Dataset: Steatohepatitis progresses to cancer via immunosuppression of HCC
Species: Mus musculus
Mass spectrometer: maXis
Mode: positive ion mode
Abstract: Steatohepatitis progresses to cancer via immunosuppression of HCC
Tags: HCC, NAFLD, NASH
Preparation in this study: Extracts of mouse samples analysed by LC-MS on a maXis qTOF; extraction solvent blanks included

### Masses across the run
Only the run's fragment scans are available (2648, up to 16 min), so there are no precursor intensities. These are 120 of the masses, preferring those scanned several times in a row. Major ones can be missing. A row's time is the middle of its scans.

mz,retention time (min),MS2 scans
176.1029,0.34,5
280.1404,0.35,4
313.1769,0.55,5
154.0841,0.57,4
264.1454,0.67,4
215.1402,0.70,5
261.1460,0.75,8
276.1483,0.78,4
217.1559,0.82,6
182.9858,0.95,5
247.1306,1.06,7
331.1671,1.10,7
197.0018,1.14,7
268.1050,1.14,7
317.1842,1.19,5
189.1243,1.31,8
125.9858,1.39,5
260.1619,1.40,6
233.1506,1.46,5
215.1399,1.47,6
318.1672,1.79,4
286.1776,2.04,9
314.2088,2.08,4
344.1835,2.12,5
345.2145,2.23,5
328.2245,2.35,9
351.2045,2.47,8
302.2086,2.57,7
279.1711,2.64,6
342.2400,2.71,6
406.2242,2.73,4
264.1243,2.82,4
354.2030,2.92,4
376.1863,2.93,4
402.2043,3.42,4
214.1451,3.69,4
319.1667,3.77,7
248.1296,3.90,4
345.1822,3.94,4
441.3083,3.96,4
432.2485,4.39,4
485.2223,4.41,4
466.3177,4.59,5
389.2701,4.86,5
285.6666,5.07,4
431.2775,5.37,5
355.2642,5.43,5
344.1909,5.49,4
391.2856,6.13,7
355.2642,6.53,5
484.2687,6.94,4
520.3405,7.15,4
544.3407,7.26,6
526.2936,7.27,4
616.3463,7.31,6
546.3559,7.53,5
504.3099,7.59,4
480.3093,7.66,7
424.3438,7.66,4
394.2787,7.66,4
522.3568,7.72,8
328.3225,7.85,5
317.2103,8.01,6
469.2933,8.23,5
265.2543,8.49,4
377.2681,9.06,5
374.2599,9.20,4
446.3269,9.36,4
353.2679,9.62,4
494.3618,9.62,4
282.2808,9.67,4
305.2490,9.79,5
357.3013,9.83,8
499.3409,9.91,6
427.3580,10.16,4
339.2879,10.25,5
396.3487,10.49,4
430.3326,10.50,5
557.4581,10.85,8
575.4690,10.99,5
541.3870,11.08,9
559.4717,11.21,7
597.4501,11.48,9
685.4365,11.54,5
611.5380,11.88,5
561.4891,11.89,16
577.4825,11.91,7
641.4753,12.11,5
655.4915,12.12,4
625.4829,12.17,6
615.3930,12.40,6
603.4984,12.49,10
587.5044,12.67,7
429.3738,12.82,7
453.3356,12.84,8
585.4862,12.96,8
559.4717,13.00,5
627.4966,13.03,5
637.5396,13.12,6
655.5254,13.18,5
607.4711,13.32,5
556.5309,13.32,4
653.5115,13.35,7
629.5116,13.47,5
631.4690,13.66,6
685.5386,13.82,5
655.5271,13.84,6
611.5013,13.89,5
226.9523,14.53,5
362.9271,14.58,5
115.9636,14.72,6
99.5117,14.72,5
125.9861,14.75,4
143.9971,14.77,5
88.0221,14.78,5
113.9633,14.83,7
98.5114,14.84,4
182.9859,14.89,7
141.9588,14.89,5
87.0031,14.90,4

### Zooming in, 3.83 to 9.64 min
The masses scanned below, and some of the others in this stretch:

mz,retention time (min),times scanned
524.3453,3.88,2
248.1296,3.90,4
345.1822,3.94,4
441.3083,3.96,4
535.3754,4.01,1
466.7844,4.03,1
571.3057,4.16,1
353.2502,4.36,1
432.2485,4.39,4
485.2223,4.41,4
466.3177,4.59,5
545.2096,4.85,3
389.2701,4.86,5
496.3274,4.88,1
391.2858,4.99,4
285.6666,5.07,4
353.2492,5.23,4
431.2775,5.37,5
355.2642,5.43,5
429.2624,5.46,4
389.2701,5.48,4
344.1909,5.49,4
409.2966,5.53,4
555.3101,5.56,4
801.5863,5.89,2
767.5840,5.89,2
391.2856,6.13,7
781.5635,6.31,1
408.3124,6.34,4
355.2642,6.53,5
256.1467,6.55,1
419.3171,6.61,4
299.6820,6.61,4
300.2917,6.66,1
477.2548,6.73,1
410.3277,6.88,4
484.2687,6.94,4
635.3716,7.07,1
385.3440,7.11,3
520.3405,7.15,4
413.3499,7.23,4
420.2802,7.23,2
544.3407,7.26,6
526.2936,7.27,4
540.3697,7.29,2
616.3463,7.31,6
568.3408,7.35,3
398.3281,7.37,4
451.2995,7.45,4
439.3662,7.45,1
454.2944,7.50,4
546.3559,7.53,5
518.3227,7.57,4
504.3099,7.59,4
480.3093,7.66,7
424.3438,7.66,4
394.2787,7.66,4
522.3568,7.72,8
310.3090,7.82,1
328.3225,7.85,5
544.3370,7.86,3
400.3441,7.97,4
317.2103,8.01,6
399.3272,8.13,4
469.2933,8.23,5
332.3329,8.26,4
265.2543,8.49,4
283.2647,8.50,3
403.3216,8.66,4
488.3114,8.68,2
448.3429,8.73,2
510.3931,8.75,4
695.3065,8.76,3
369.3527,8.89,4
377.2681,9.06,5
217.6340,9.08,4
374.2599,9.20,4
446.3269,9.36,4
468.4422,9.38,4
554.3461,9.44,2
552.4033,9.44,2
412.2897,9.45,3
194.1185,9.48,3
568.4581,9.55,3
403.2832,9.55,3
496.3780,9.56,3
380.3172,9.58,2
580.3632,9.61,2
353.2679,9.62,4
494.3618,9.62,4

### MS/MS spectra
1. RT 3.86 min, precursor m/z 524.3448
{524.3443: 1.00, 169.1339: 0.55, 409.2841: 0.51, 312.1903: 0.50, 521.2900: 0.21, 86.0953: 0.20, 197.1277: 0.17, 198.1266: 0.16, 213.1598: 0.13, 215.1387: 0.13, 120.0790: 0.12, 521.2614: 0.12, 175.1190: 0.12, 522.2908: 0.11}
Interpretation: Tentative composition C26H46N5O6+. Estimated probability 0.61.
Peak assignments: 524.3443 precursor | 215.1387 C10H19N2O3+ | 213.1598 C11H21N2O2+ | 175.1190 C6H15N4O2+ | 169.1339 C9H17N2O+
Chance of each structure for C26H45N5O6 [M+H]+: CC(C)CC(NC(=O)C(N)C(C)C)C(=O)N1CCCC1C(=O)NC(C(=O)N1CCCC1C(=O)O)C(C)C 15% | none of these 85%

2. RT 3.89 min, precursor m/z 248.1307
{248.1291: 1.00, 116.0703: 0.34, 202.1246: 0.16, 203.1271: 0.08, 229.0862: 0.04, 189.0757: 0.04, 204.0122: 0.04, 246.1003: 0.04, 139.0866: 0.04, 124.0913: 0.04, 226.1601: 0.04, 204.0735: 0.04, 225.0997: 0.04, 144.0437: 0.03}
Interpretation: Ion formula C14H18NO3+; adduct and structure open. A better scan would help confirm this.

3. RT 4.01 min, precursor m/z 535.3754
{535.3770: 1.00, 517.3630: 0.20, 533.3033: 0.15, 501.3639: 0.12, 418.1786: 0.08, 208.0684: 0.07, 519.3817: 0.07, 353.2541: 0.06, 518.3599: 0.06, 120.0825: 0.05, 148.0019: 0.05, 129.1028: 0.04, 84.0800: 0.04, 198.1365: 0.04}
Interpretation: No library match. Formula: undetermined. Mass differences fit H2O to 517.3630. Small ions: 129.1028 C6H13N2O+, 84.0800 C5H10N+.

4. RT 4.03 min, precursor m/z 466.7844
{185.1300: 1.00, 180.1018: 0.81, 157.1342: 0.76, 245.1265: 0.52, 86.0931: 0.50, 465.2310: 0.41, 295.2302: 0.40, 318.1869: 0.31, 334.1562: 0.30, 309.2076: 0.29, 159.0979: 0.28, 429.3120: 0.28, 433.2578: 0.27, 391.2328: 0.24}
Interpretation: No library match. Formula: undetermined. Small ions: 157.1342 C8H17N2O+.

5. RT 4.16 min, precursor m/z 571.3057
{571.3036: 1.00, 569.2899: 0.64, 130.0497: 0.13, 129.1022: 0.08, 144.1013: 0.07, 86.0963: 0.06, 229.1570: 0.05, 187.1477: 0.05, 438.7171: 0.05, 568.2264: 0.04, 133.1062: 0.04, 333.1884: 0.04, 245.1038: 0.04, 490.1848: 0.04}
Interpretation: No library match. Formula: undetermined. Small ions: 130.0497 C5H8NO3+, 86.0963 C5H12N+.

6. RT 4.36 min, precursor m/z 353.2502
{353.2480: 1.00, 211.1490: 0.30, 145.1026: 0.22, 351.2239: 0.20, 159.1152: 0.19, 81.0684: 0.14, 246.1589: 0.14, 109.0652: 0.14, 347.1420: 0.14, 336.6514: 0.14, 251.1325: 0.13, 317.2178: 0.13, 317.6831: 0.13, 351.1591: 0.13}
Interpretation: Tentative composition C24H33O2+. A better scan would help confirm this.

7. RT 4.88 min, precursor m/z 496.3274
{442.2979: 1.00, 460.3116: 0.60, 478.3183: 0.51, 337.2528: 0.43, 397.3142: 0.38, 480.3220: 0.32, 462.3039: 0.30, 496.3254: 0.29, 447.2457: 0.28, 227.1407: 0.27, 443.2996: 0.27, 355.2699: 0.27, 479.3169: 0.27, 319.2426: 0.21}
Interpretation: Tentative composition C27H46NO7+.

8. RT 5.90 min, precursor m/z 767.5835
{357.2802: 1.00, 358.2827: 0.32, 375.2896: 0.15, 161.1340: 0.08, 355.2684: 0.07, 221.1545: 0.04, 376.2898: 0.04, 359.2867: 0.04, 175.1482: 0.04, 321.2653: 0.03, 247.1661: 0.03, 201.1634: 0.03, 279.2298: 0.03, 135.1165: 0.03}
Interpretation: Tentative composition C48H79O7+. This ion alone may not settle the call. Estimated probability 0.67.
Peak assignments: 375.2896 C24H39O3+ | 357.2802 C24H37O2+ | 221.1545 C14H21O2+

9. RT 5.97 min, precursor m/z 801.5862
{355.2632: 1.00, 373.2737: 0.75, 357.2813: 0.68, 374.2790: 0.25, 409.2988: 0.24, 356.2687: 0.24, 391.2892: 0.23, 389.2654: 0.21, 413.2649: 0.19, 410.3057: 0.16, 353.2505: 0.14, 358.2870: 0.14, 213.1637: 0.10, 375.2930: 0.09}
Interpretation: Tentative composition C48H81O9+. Estimated probability 0.54.
Peak assignments: 410.3057 C24H42O5+• | 373.2737 C24H37O3+ | 357.2813 C24H37O2+ | 355.2632 C24H35O2+ | 213.1637 C16H21+

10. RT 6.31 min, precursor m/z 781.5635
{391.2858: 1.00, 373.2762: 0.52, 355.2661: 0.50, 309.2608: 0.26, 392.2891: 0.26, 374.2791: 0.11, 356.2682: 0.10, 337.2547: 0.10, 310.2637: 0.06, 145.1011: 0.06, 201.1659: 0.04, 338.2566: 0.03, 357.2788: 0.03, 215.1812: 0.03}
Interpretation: Ion formula C48H77O8+; adduct and structure open. A better scan would help confirm this. Estimated probability 0.98.
Peak assignments: 391.2858 C24H39O4+ | 373.2762 C24H37O3+ | 337.2547 C24H33O+ | 145.1011 C11H13+

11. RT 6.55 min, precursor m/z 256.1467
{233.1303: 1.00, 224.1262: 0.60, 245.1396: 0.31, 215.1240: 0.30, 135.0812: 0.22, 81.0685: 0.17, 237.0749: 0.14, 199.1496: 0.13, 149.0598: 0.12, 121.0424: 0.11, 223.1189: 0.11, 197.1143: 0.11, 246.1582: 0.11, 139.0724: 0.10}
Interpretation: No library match. Formula: undetermined. Small ions: 135.0812 C9H11O+.

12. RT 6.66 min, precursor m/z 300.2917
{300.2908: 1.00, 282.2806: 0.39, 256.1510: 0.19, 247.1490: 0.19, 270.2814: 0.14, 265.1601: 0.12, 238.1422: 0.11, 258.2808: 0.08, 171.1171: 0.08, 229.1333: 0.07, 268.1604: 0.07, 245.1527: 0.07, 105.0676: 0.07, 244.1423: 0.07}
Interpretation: Tentative composition C18H38NO2+.

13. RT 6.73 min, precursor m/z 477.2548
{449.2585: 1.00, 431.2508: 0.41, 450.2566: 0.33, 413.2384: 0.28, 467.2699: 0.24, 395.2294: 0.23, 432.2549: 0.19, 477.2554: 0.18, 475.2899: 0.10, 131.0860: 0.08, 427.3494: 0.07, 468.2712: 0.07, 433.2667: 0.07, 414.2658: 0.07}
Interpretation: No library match. Formula: undetermined. Mass differences fit CO to 449.2585, CH2O2 + H2O to 413.2384. Small ions: 131.0860 C10H11+.

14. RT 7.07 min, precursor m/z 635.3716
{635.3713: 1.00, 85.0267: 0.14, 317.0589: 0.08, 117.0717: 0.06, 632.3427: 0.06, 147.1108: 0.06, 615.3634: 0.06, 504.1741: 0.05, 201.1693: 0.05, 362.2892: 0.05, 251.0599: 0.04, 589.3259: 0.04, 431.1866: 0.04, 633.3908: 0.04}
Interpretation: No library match. Formula: undetermined. Mass differences fit HF to 615.3634, C2H6O to 589.3259.

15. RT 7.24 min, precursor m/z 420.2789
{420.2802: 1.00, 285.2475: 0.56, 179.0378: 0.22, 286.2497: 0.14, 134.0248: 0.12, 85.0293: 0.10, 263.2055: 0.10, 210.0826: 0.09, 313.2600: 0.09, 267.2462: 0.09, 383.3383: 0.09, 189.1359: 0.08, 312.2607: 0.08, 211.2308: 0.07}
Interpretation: C21H42NO5S+; most likely C21H41NO5S as [M+H]+. No structure assigned. A better scan would help confirm this. Estimated probability 0.74.
Peak assignments: 420.2802 precursor | 263.2055 C14H31O2S+ | 179.0378 C6H11O4S+ | 134.0248 C7H4NO2+ | 85.0293 C4H5O2+
Chance of each structure for C21H41NO5S [M+H]+: CCCCCCCCCCCCCC(=O)OCC(O)CSCC(NC)C(=O)O (in silico) 11% | none of these 89%

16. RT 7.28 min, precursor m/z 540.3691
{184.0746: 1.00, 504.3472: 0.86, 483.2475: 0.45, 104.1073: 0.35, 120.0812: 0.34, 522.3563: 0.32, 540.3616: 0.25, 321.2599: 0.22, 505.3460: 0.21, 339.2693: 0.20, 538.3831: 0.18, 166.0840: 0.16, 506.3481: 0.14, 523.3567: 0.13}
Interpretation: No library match. Formula: undetermined. Mass differences fit H2O to 522.3563, 2 H2O to 504.3472. Small ions: 120.0812 C8H10N+, 104.1073 C5H14NO+.

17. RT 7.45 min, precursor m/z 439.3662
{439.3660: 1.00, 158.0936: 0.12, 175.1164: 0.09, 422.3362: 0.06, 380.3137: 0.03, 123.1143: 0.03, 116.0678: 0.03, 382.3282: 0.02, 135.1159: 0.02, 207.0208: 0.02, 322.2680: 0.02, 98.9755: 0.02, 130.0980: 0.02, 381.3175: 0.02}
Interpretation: Likely the lipid FA 18:1 amide of arginine (C24H46N4O3, [M+H]+).

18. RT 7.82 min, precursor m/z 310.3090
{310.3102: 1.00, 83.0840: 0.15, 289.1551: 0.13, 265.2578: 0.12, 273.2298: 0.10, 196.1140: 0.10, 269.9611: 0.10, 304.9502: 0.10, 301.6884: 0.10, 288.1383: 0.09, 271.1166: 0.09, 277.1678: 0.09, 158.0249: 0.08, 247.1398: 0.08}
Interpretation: Tentative composition C20H40NO+. A better scan would help confirm this.

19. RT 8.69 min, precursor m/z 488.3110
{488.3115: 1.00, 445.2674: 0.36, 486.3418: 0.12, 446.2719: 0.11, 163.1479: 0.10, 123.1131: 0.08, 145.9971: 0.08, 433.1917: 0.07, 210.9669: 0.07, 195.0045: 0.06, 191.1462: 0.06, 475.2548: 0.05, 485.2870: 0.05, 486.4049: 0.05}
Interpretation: Ion formula C23H48NNaO6P+; adduct and structure open. A better scan would help confirm this.

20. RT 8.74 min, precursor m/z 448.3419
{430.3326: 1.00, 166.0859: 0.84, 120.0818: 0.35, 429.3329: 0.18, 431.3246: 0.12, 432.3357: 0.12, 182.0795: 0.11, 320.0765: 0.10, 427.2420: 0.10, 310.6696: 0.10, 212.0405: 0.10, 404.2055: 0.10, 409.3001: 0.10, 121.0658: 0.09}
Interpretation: Tentative composition C27H46NO4+. Estimated probability 0.82.
Peak assignments: 430.3326 C27H44NO3+ (H2O lost) | 166.0859 C9H12NO2+ | 121.0658 C8H9O+ | 120.0818 C8H10N+

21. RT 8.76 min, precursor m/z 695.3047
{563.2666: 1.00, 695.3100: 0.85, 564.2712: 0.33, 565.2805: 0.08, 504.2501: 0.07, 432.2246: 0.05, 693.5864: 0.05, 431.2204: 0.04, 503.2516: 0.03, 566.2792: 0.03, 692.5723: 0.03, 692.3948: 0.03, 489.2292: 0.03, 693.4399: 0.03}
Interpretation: C39H43N4O8+; most likely C39H42N4O8 as [M+H]+. No structure assigned. Estimated probability 0.75.
Peak assignments: 695.3100 precursor | 563.2666 C34H35N4O4+ | 504.2501 C29H34N3O5+
Chance of each structure for C39H42N4O8 [M+H]+: C=Cc1c(C)c2cc3[nH]c(cc4nc(cc5nc(cc1[nH]2)C(C)=C5CCC(=O)OC1OC(CO)C(O)C1O)C(CCC(=O)O)=C4C)c(C)c3C=C 41% | C=CC1=C(C)C2=CC3=NC(=CC4=NC(=CC5=NC(=CC1=N2)C(C)=C5CC)C(C)=C4CCC(=O)O)C(CCC(=O)OC1OCC(O)C(O)C1O)=C3C (in silico) 3% | none of these 56%

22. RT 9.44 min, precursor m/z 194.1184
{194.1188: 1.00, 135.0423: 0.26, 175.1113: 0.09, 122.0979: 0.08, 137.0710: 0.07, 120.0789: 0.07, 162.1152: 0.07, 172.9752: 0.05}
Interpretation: Tentative composition C11H16NO2+.

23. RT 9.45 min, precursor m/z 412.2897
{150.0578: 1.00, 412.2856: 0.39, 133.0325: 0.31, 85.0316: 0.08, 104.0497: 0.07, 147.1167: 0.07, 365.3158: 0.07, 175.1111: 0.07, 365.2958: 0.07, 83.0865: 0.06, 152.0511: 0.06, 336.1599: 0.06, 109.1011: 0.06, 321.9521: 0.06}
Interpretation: Likely the lipid FA 18:2 amide of methionine (C23H41NO3S, [M+H]+). Estimated probability 0.75.
Peak assignments: 412.2856 precursor | 175.1111 C12H15O+ | 150.0578 C5H12NO2S+ | 147.1167 C11H15+ | 133.0325 C5H9O2S+ | 109.1011 C8H13+ | 104.0497 C7H6N+ | 83.0865 C6H11+

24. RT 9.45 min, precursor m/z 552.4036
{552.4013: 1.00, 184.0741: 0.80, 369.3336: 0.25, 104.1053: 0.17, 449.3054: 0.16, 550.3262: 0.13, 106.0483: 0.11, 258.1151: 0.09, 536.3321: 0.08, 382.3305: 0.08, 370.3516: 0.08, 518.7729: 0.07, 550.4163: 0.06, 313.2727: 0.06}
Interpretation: A weak lead: LPC 20:0, C28H58NO7P, [M+H]+. Estimated probability 0.60.
Peak assignments: 552.4013 precursor | 449.3054 C23H46O6P+ | 382.3305 C23H44NO3+ | 313.2727 C19H37O3+ | 184.0741 C5H15NO4P+

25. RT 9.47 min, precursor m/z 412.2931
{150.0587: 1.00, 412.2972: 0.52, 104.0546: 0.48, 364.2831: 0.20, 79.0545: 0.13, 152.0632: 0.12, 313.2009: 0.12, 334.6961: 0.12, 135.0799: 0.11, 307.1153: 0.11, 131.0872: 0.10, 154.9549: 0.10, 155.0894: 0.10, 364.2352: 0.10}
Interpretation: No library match. Formula: undetermined. Small ions: 79.0545 C6H7+.

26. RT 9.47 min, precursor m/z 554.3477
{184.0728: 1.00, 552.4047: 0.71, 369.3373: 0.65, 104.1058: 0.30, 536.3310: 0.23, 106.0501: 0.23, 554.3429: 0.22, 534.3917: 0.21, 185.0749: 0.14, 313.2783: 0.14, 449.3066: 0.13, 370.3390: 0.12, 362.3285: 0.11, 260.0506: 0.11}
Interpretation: Tentative composition C26H53NO9P+. A better scan would help confirm this.

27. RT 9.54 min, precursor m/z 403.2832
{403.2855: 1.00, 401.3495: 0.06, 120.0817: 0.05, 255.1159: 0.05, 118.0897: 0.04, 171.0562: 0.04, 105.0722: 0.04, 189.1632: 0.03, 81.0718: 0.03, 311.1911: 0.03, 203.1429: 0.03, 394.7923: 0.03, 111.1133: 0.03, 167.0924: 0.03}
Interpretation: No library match. Formula: undetermined. Small ions: 120.0817 C8H10N+.

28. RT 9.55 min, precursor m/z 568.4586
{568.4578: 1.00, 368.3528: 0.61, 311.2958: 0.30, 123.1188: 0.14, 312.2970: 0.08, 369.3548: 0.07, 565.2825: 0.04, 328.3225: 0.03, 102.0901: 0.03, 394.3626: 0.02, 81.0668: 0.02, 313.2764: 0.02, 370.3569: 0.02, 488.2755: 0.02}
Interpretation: C33H62NO6+; most likely C33H61NO6 as [M+H]+. No structure assigned. A better scan would help confirm this. Estimated probability 0.82.
Peak assignments: 568.4578 precursor | 368.3528 C23H46NO2+ | 328.3225 C20H42NO2+ | 311.2958 C20H39O2+
Chance of each structure for C33H61NO6 [M+H]+: CCCCCCCCCCCCCCCCCC(=O)OCCN1C(C)(C)CC(OC(=O)CCC(=O)O)CC1(C)C (in silico) 18% | none of these 82%

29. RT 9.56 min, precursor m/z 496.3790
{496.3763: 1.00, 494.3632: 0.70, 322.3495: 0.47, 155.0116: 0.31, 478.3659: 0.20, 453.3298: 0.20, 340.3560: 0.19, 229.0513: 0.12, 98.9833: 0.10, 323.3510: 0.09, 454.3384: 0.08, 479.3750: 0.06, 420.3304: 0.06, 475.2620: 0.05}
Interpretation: Ion formula C25H55NO6P+; adduct and structure open. Estimated probability 0.99. Class: Glycerophospholipids.
Peak assignments: 496.3763 precursor | 478.3659 C25H53NO5P+ (H2O lost) | 340.3560 C22H46NO+ | 322.3495 C22H44N+ | 155.0116 C3H8O5P+ | 98.9833 H4O4P+

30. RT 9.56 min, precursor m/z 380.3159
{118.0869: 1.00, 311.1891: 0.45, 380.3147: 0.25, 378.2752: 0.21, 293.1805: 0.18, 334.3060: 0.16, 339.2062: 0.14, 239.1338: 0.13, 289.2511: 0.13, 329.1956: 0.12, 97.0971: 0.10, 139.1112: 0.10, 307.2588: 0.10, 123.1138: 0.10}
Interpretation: A weak lead: FA 18:2 amide of valine, C23H41NO3, [M+H]+.

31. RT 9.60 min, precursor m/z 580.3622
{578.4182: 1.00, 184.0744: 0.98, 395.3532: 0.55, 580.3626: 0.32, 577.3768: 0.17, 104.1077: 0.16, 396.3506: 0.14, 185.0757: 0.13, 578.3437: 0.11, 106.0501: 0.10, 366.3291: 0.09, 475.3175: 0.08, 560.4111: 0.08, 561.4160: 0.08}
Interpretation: Ion formula C28H55NO9P+; adduct and structure open. Estimated probability 0.96.
Peak assignments: 580.3626 precursor | 475.3175 C25H48O6P+ | 395.3532 C25H47O3+ | 184.0744 C5H15NO4P+ | 106.0501 C3H8NO3+ | 104.1077 C5H14NO+

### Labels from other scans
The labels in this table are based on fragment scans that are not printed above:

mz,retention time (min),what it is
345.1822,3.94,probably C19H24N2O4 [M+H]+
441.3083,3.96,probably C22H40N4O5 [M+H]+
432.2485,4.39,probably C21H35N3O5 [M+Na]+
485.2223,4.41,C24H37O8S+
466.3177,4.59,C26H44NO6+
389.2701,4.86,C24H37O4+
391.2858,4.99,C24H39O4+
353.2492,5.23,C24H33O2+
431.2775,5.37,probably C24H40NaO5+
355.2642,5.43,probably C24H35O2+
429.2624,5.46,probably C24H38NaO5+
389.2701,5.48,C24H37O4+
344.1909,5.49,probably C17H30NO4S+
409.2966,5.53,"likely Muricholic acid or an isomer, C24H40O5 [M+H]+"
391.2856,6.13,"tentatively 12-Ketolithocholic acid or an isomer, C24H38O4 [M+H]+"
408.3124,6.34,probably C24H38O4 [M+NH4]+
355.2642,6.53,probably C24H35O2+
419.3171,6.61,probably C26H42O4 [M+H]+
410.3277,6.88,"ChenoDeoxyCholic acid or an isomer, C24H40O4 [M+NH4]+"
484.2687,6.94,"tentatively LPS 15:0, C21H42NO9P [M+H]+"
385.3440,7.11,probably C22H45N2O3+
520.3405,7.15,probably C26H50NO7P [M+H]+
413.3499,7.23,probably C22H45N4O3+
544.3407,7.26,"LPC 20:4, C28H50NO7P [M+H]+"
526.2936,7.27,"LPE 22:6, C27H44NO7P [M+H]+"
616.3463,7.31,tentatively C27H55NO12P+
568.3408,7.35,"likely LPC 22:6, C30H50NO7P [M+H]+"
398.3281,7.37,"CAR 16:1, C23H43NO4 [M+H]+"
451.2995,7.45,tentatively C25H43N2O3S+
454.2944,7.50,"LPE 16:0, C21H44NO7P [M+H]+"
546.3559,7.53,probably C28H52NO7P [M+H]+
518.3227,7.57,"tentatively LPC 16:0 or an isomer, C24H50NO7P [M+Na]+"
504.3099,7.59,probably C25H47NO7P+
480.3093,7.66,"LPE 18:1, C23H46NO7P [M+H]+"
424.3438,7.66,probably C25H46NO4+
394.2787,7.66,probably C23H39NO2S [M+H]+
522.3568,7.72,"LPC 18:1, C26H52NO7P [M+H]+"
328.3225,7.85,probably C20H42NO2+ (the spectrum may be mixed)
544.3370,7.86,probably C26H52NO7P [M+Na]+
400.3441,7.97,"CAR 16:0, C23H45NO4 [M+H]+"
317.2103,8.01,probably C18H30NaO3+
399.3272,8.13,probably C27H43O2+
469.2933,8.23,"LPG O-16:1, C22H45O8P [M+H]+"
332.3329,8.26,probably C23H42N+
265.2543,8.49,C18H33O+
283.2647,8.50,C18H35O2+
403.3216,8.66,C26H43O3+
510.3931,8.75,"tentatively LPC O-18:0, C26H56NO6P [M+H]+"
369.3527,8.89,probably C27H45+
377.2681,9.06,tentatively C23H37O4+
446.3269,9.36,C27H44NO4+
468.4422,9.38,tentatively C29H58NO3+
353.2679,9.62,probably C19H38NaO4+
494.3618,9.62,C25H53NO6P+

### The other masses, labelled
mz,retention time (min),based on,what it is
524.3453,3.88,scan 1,tentatively C26H46N5O6+
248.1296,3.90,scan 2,probably C14H18NO3+
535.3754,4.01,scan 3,unassigned
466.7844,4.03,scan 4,unassigned
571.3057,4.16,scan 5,unassigned
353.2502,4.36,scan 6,tentatively C24H33O2+
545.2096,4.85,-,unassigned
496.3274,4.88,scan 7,tentatively C27H46NO7+
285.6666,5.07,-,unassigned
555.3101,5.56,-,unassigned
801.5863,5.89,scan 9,tentatively C48H81O9+
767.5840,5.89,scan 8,tentatively C48H79O7+
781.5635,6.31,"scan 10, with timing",probably [2M+H]+ of the molecule that gives 408.3124 (C24H38O4)
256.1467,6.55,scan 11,unassigned
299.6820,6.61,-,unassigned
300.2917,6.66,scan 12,tentatively C18H38NO2+
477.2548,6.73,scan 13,unassigned
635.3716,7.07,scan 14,unassigned
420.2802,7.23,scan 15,probably C21H41NO5S [M+H]+
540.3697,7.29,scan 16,unassigned
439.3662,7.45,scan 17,"likely FA 18:1 amide of arginine, C24H46N4O3 [M+H]+"
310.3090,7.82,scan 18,tentatively C20H40NO+
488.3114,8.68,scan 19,probably C23H48NNaO6P+
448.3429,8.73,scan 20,tentatively C27H46NO4+
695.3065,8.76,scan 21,probably C39H42N4O8 [M+H]+
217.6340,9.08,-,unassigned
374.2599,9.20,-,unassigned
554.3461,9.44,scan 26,tentatively C26H53NO9P+
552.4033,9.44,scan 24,"tentatively LPC 20:0, C28H58NO7P [M+H]+"
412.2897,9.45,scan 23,"likely FA 18:2 amide of methionine, C23H41NO3S [M+H]+"
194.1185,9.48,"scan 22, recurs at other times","tentatively C11H16NO2+ (perhaps background, or a peak's tail)"
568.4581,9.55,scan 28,probably C33H61NO6 [M+H]+
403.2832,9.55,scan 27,unassigned
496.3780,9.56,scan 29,C25H55NO6P+
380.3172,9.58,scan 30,"tentatively FA 18:2 amide of valine, C23H41NO3 [M+H]+"
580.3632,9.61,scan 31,C28H55NO9P+

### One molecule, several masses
- At 6.34 min, 2 masses probably come from one molecule, C24H38O4: 408.3124 [M+NH4]+ and 781.5635 [2M+H]+.